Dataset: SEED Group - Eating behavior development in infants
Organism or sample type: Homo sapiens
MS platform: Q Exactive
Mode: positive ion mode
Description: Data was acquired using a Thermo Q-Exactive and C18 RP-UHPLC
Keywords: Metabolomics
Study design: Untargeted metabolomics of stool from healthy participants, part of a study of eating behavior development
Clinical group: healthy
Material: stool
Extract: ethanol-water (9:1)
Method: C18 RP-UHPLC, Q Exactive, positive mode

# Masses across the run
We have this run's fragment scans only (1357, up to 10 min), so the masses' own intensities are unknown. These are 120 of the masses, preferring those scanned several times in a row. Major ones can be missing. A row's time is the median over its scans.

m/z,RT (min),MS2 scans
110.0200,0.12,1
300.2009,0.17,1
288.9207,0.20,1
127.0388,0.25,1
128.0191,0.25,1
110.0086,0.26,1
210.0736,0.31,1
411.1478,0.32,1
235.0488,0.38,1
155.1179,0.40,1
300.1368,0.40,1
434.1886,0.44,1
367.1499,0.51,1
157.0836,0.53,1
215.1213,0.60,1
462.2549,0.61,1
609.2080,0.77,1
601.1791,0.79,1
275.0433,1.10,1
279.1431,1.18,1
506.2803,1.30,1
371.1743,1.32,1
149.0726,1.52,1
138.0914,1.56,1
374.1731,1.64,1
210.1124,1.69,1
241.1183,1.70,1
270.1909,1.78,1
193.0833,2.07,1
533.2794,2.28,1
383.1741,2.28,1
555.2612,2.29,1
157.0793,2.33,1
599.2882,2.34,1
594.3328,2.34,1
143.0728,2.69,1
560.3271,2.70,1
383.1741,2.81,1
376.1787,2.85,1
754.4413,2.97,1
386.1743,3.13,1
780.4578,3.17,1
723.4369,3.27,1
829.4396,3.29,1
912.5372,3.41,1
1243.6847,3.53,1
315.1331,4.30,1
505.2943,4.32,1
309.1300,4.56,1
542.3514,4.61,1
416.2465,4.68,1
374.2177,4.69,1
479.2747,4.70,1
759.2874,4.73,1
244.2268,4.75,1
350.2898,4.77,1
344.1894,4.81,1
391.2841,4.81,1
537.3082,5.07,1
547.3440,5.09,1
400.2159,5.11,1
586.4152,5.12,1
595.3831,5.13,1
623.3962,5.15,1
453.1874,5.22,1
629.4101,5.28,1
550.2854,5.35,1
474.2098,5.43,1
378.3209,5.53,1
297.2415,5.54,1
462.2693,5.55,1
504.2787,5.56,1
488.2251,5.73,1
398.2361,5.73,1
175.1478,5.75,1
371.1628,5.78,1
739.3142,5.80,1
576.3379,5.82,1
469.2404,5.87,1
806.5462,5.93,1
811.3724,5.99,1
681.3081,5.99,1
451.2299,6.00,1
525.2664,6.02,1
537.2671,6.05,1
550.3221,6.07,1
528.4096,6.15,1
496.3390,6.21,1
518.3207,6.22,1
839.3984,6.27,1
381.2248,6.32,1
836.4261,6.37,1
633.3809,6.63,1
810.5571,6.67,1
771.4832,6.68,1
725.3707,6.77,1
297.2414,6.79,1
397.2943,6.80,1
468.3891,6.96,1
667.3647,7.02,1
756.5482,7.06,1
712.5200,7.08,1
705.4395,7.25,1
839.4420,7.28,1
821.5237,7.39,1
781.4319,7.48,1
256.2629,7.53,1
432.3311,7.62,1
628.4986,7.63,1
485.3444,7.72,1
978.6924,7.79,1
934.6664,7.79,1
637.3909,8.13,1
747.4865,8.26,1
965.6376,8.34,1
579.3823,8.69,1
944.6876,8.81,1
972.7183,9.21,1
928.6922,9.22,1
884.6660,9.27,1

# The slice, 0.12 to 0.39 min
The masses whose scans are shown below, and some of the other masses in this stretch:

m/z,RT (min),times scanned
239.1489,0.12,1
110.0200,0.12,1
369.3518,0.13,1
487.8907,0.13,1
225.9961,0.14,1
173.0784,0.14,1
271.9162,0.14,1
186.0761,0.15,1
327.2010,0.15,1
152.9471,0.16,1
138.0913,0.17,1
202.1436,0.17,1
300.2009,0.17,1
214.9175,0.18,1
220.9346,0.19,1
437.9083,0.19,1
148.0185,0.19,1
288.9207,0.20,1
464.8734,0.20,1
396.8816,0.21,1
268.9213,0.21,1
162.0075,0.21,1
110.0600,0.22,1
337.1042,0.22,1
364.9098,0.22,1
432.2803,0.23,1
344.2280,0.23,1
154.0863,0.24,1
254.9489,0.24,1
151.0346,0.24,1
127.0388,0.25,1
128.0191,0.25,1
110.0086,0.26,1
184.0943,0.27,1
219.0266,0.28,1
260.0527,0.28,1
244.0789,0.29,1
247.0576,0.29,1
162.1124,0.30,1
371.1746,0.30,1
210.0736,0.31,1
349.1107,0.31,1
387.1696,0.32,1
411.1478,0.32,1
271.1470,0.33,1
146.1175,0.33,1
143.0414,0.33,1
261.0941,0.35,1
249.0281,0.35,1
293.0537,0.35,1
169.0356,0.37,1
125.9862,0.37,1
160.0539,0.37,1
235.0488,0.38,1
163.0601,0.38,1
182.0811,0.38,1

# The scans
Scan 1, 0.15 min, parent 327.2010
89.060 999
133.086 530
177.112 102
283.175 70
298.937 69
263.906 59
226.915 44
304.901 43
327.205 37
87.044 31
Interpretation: C14H30O8, seen as [M+H]+; assigned to heptaethylene glycol, OCCOCCOCCOCCOCCOCCOCCO. (p = 0.97).
Assigned peaks:
- m/z 89.060 C4H9O2+ from *CCOCCO
- m/z 177.112 C8H17O4+ from *CCOCCOCCOCCO
- m/z 283.175 C12H27O7+
Possible structures for C14H30O8 [M+H]+ (probability):
- 97% heptaethylene glycol, OCCOCCOCCOCCOCCOCCOCCO
- 3% other

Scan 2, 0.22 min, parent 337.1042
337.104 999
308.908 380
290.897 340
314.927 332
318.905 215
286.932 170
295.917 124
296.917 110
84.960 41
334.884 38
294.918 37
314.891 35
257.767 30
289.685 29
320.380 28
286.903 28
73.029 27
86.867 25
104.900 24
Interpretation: Ion formula C18H18NaO5+; adduct and structure open. This ion alone may not settle the call. Much of the strong signal is not assigned to this ion.

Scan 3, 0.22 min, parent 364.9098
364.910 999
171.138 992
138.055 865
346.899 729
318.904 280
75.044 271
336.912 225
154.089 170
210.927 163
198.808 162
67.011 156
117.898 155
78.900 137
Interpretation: Reads as inorganic or metal-containing ion. A better scan would help confirm this. (p = 0.78)

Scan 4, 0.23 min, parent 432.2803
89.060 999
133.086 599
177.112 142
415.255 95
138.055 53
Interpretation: [M+NH4]+ of C18H38O10, probably Nonaethylene glycol, OCCOCCOCCOCCOCCOCCOCCOCCOCCO. (p = 0.88).
Assigned peaks:
- m/z 89.060 C4H9O2+ from *CCOCCO
- m/z 177.112 C8H17O4+ from *CCOCCOCCOCCO
- m/z 415.255 C18H39O10+
Possible structures for C18H38O10 [M+NH4]+ (probability):
- 88% Nonaethylene glycol, OCCOCCOCCOCCOCCOCCOCCOCCOCCO
- 12% other

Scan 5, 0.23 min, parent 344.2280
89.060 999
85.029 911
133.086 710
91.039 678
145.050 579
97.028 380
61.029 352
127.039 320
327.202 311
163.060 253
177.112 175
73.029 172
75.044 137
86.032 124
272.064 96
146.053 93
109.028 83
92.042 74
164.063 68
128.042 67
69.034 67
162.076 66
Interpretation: Elutes with scan 1, and together they fit one molecule, C14H30O8, as [M+H]+ there and [M+NH4]+ here. C14H30O8, seen as [M+NH4]+; assigned to heptaethylene glycol, OCCOCCOCCOCCOCCOCCOCCO. A better scan would help confirm this. (p = 0.93).
Assigned peaks:
- m/z 61.029 C2H5O2+
- m/z 69.034 C4H5O+
- m/z 73.029 C3H5O2+
- m/z 75.044 C3H7O2+
- m/z 85.029 C4H5O2+
- m/z 89.060 C4H9O2+ from *CCOCCO
- m/z 91.039 C3H7O3+
- m/z 97.028 C5H5O2+
- m/z 109.028 C6H5O2+
- m/z 127.039 C6H7O3+
- m/z 145.050 C6H9O4+
- m/z 162.076 C6H12NO4+
- m/z 163.060 C6H11O5+
- m/z 177.112 C8H17O4+ from *CCOCCOCCOCCO
- m/z 327.202 C14H31O8+
Possible structures for C14H30O8 [M+NH4]+ (probability):
- 93% heptaethylene glycol, OCCOCCOCCOCCOCCOCCOCCO
- 7% other

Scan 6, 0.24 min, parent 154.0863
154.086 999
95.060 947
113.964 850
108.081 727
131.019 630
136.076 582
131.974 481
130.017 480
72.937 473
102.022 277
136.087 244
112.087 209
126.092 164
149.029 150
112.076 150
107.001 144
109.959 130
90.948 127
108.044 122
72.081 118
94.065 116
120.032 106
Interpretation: Tentative composition C8H12NO2+. Much of the strong signal is not assigned to this ion.

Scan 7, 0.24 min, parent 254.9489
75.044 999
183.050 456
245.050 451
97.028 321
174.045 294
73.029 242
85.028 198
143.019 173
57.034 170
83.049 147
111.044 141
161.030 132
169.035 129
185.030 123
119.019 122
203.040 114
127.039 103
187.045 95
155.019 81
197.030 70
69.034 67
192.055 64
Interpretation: Reads as inorganic or metal-containing ion. A better scan would help confirm this. (p = 0.78)

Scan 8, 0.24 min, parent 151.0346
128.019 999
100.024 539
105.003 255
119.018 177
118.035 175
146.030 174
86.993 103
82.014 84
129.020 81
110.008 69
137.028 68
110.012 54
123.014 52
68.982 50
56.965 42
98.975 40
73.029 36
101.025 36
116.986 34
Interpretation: Reads as magnesium adduct ion (MgC5H7N2O2+). A better scan would help confirm this. (p = 0.74)

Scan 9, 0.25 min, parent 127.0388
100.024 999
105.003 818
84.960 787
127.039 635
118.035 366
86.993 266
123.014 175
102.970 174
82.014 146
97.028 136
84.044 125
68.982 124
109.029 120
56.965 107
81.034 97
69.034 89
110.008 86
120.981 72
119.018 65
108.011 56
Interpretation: Tentative composition C6H7O3+. Much of the strong signal is not assigned to this ion.

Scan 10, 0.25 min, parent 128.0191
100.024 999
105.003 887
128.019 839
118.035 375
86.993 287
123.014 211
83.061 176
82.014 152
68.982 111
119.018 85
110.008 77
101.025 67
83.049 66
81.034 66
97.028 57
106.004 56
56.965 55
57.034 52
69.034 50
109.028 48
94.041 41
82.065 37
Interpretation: Reads as magnesium adduct ion (MgC3H6NO3+). (p = 0.73)

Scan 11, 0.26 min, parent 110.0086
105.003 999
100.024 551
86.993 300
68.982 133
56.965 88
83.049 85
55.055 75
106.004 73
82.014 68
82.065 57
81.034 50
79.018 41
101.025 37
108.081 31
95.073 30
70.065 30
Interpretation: Reads as magnesium adduct ion (MgC3H4NO2+). (p = 0.96)

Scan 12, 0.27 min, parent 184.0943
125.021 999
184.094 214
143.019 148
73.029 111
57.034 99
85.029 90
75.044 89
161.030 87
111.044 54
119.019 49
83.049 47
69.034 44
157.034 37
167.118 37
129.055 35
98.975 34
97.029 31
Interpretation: Ion formula C7H15NNaO3+; adduct and structure open. A better scan would help confirm this. (p = 0.94).
Assigned peaks:
- m/z 57.034 C3H5O+
- m/z 69.034 C4H5O+
- m/z 73.029 C3H5O2+
- m/z 75.044 C3H7O2+
- m/z 83.049 C5H7O+
- m/z 85.029 C4H5O2+
- m/z 111.044 C6H7O2+
- m/z 125.021 C4H6NaO3+
- m/z 184.094 precursor
Possible structures for C7H16NO3 [M+Na]+ (probability):
- 24% Carnitine, C[N+](C)(C)CC(O)CC(=O)O
- 76% other

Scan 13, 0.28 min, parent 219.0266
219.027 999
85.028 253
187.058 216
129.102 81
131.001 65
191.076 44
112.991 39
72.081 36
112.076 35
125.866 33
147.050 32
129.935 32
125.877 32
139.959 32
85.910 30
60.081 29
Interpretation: By mass alone: 85.028 C4H5O2+. Commonly read as 85.028 (the acylcarnitine marker), though other structures fit.

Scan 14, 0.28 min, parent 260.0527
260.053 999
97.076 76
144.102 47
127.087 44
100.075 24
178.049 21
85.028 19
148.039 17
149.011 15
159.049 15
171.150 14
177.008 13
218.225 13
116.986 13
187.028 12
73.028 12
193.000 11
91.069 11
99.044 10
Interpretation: Tentative composition C8H15KNO6+. This ion alone may not settle the call.

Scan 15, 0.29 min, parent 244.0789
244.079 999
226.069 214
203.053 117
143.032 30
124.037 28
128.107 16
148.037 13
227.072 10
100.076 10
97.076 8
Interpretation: Ion C8H15NNaO6+, likely [M+Na]+ of C8H15NO6; structure open. (p = 0.99). Class: Organooxygen compounds.
Assigned peaks:
- m/z 100.076 C5H10NO+
- m/z 124.037 C4H7NNaO2+
- m/z 143.032 C4H8NaO4+
- m/z 203.053 C6H12NaO6+
- m/z 226.069 C8H13NNaO5+
- m/z 244.079 precursor
Possible structures for C8H15NO6 [M+Na]+ (probability):
- 20% N-Acetyl-D-Mannosamine, CC(=O)NC(C=O)C(O)C(O)C(O)CO
- 9% N#CCC(O)C(O)C(O)C(O)C(O)CO (in silico)
- 7% N-acetylglucosamine, CC(=O)NC1C(O)OC(CO)C(O)C1O
- 64% other

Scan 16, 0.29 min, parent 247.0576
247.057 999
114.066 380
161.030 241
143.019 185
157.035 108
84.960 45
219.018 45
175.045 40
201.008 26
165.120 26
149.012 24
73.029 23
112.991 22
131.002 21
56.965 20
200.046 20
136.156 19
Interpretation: By mass alone: 114.066 C4H8N3O+, 73.029 C3H5O2+.

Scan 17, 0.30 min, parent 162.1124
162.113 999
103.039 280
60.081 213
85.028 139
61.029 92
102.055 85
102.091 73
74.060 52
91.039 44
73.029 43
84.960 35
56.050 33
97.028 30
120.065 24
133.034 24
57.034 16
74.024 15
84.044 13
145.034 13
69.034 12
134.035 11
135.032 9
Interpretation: Ion formula C7H16NO3+; adduct and structure open. A better scan would help confirm this. (p = 0.98).
Assigned peaks:
- m/z 56.050 C3H6N+
- m/z 57.034 C3H5O+
- m/z 60.081 C3H10N+
- m/z 61.029 C2H5O2+
- m/z 69.034 C4H5O+
- m/z 73.029 C3H5O2+
- m/z 74.024 C2H4NO2+
- m/z 74.060 C3H8NO+
- m/z 84.044 C4H6NO+
- m/z 85.028 C4H5O2+
- m/z 91.039 C3H7O3+
- m/z 102.055 C4H8NO2+
- m/z 102.091 C5H12NO+
- m/z 103.039 C4H7O3+
- m/z 120.065 C4H10NO3+
- m/z 162.113 precursor

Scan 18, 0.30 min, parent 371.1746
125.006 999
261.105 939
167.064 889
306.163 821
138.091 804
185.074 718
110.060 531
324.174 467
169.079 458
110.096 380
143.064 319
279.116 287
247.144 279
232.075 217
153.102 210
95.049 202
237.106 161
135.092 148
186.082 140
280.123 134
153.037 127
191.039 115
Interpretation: Ion C16H27N4O4S+, likely [M+H]+ of C16H26N4O4S; structure open. (p = 0.93).
Assigned peaks:
- m/z 95.049 C6H7O+
- m/z 110.060 C6H8NO+
- m/z 110.096 C7H12N+
- m/z 125.006 C6H5OS+
- m/z 135.092 C8H11N2+
- m/z 138.091 C8H12NO+
- m/z 143.064 C6H11N2S+
- m/z 153.037 C8H9OS+
- m/z 153.102 C8H13N2O+
- m/z 167.064 C8H11N2S+
- m/z 169.079 C8H13N2S+
- m/z 185.074 C8H13N2OS+
- m/z 191.039 C8H7N4S+
- m/z 232.075 C8H14N3O3S+
- m/z 237.106 C12H17N2OS+
- m/z 247.144 C14H19N2O2+
- m/z 261.105 C14H17N2OS+
- m/z 279.116 C14H19N2O2S+
- m/z 280.123 C14H20N2O2S+•

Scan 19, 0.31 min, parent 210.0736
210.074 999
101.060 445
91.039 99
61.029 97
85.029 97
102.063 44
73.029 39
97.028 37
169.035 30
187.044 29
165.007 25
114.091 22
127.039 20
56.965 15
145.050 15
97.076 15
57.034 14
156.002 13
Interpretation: Ranked ion formulas (unconfirmed): C8H11F3NO2+ 0.95. Assuming C8H11F3NO2+: fragments: 101.060 C5H9O2+, 97.028 C5H5O2+, 85.029 C4H5O2+, 73.029 C3H5O2+, 61.029 C2H5O2+.

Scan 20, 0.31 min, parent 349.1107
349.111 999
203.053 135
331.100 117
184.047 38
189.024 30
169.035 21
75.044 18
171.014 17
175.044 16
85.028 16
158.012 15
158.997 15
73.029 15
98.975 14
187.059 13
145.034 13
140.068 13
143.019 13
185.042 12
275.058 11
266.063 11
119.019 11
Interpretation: Ion C12H22NaO10+, likely [M+Na]+ of C12H22O10; structure open. (p = 0.95).
Assigned peaks:
- m/z 73.029 C3H5O2+
- m/z 75.044 C3H7O2+
- m/z 85.028 C4H5O2+
- m/z 185.042 C6H10NaO5+
- m/z 203.053 C6H12NaO6+
- m/z 331.100 C12H20NaO9+
- m/z 349.111 precursor

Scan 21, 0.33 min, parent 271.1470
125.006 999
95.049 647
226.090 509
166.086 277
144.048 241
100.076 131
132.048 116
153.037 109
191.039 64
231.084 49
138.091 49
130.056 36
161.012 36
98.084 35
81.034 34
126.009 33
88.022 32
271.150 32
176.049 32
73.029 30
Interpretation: Ranked ion formulas (unconfirmed): C13H23N2O2S+ 0.52. The first would be C13H22N2O2S as [M+H]+. Assuming C13H23N2O2S+: assigned product ions: 226.090 C11H16NO2S+, 166.086 C9H12NO2+, 153.037 C8H9OS+, 144.048 C6H10NOS+, 138.091 C8H12NO+, 132.048 C5H10NOS+, 125.006 C6H5OS+, 100.076 C5H10NO+, 95.049 C6H7O+. Neutral losses: C2H7N to 226.090.

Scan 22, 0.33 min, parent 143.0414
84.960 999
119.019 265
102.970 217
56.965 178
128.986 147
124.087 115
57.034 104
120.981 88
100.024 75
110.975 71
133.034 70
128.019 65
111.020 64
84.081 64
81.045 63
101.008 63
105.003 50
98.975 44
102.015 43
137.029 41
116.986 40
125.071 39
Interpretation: Unknown.

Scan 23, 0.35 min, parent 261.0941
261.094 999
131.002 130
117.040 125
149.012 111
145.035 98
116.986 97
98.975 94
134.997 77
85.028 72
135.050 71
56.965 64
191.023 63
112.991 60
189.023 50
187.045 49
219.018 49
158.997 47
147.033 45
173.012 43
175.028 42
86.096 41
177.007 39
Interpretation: By mass alone: 86.096 C5H12N+, 85.028 C4H5O2+. Commonly read as 86.096 (leucine or isoleucine immonium), though other structures fit.

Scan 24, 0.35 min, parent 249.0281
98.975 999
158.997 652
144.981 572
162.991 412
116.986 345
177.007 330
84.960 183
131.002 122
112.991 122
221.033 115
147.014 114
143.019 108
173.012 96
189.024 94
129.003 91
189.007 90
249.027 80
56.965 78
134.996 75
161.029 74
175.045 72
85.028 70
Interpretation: Reads as calcium adduct ion (CaC7H13O7+). (p = 0.92)

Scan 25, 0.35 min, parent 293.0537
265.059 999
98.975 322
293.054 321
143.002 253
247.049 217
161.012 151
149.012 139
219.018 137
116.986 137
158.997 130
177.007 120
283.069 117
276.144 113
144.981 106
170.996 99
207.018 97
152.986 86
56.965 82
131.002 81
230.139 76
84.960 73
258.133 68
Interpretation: Ranked ion formulas (unconfirmed): C7H19O8P2+ 0.11. Neutral losses: CO to 265.059, CH2O2 to 247.049, C5H8O4 to 161.012.

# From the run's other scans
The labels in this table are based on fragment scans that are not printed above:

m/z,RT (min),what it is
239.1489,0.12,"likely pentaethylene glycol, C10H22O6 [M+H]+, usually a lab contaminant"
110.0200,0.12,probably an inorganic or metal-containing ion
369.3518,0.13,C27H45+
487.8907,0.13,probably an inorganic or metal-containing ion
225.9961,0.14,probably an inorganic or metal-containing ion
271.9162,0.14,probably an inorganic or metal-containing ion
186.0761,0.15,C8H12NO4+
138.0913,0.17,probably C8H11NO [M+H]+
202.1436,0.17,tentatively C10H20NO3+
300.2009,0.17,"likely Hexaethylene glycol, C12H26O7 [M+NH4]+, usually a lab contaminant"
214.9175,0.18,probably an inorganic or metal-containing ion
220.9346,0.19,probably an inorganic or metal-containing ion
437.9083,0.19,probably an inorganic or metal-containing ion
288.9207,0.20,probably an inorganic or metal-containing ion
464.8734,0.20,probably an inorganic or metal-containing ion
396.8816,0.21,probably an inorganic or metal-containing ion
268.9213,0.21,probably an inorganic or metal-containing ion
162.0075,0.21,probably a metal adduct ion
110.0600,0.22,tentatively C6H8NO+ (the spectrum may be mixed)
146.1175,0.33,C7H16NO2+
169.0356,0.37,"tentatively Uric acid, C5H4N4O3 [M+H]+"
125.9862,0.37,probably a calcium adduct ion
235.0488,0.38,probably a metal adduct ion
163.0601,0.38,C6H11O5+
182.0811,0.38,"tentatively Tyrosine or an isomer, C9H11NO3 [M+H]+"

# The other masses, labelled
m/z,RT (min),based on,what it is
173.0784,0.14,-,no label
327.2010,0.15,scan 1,"heptaethylene glycol, C14H30O8 [M+H]+, usually a lab contaminant"
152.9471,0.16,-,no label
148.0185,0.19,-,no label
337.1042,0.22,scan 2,probably C18H18NaO5+ (the spectrum may be mixed)
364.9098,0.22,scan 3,probably an inorganic or metal-containing ion
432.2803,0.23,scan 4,"likely Nonaethylene glycol, C18H38O10 [M+NH4]+, usually a lab contaminant"
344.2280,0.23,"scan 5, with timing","probably [M+NH4]+ of the molecule that gives 327.2010 (heptaethylene glycol), usually a lab contaminant"
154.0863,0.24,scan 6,tentatively C8H12NO2+ (the spectrum may be mixed)
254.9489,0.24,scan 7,probably an inorganic or metal-containing ion
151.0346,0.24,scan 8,probably a magnesium adduct ion
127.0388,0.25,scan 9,tentatively C6H7O3+ (the spectrum may be mixed)
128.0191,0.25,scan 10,probably a magnesium adduct ion
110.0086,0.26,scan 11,probably a magnesium adduct ion
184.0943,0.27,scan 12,probably C7H15NNaO3+
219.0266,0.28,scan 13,no label
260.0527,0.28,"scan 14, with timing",probably [M+K]+ of the molecule that gives 244.0789 (C8H15NO6)
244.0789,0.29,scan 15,probably C8H15NO6 [M+Na]+
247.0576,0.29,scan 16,no label
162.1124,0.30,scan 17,probably C7H16NO3+
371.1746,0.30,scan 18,probably C16H26N4O4S [M+H]+
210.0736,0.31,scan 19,no label
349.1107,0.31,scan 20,probably C12H22O10 [M+Na]+
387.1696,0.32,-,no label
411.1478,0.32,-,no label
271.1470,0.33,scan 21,no label
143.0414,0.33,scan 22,no label
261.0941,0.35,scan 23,no label
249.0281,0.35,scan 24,probably a calcium adduct ion
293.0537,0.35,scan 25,no label
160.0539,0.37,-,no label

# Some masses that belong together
- At 0.15 min, 2 masses probably come from one molecule, heptaethylene glycol (C14H30O8), usually a lab contaminant: 327.2010 [M+H]+ and 344.2280 [M+NH4]+.
- At 0.29 min, 2 masses probably come from one molecule, C8H15NO6: 244.0789 [M+Na]+ and 260.0527 [M+K]+.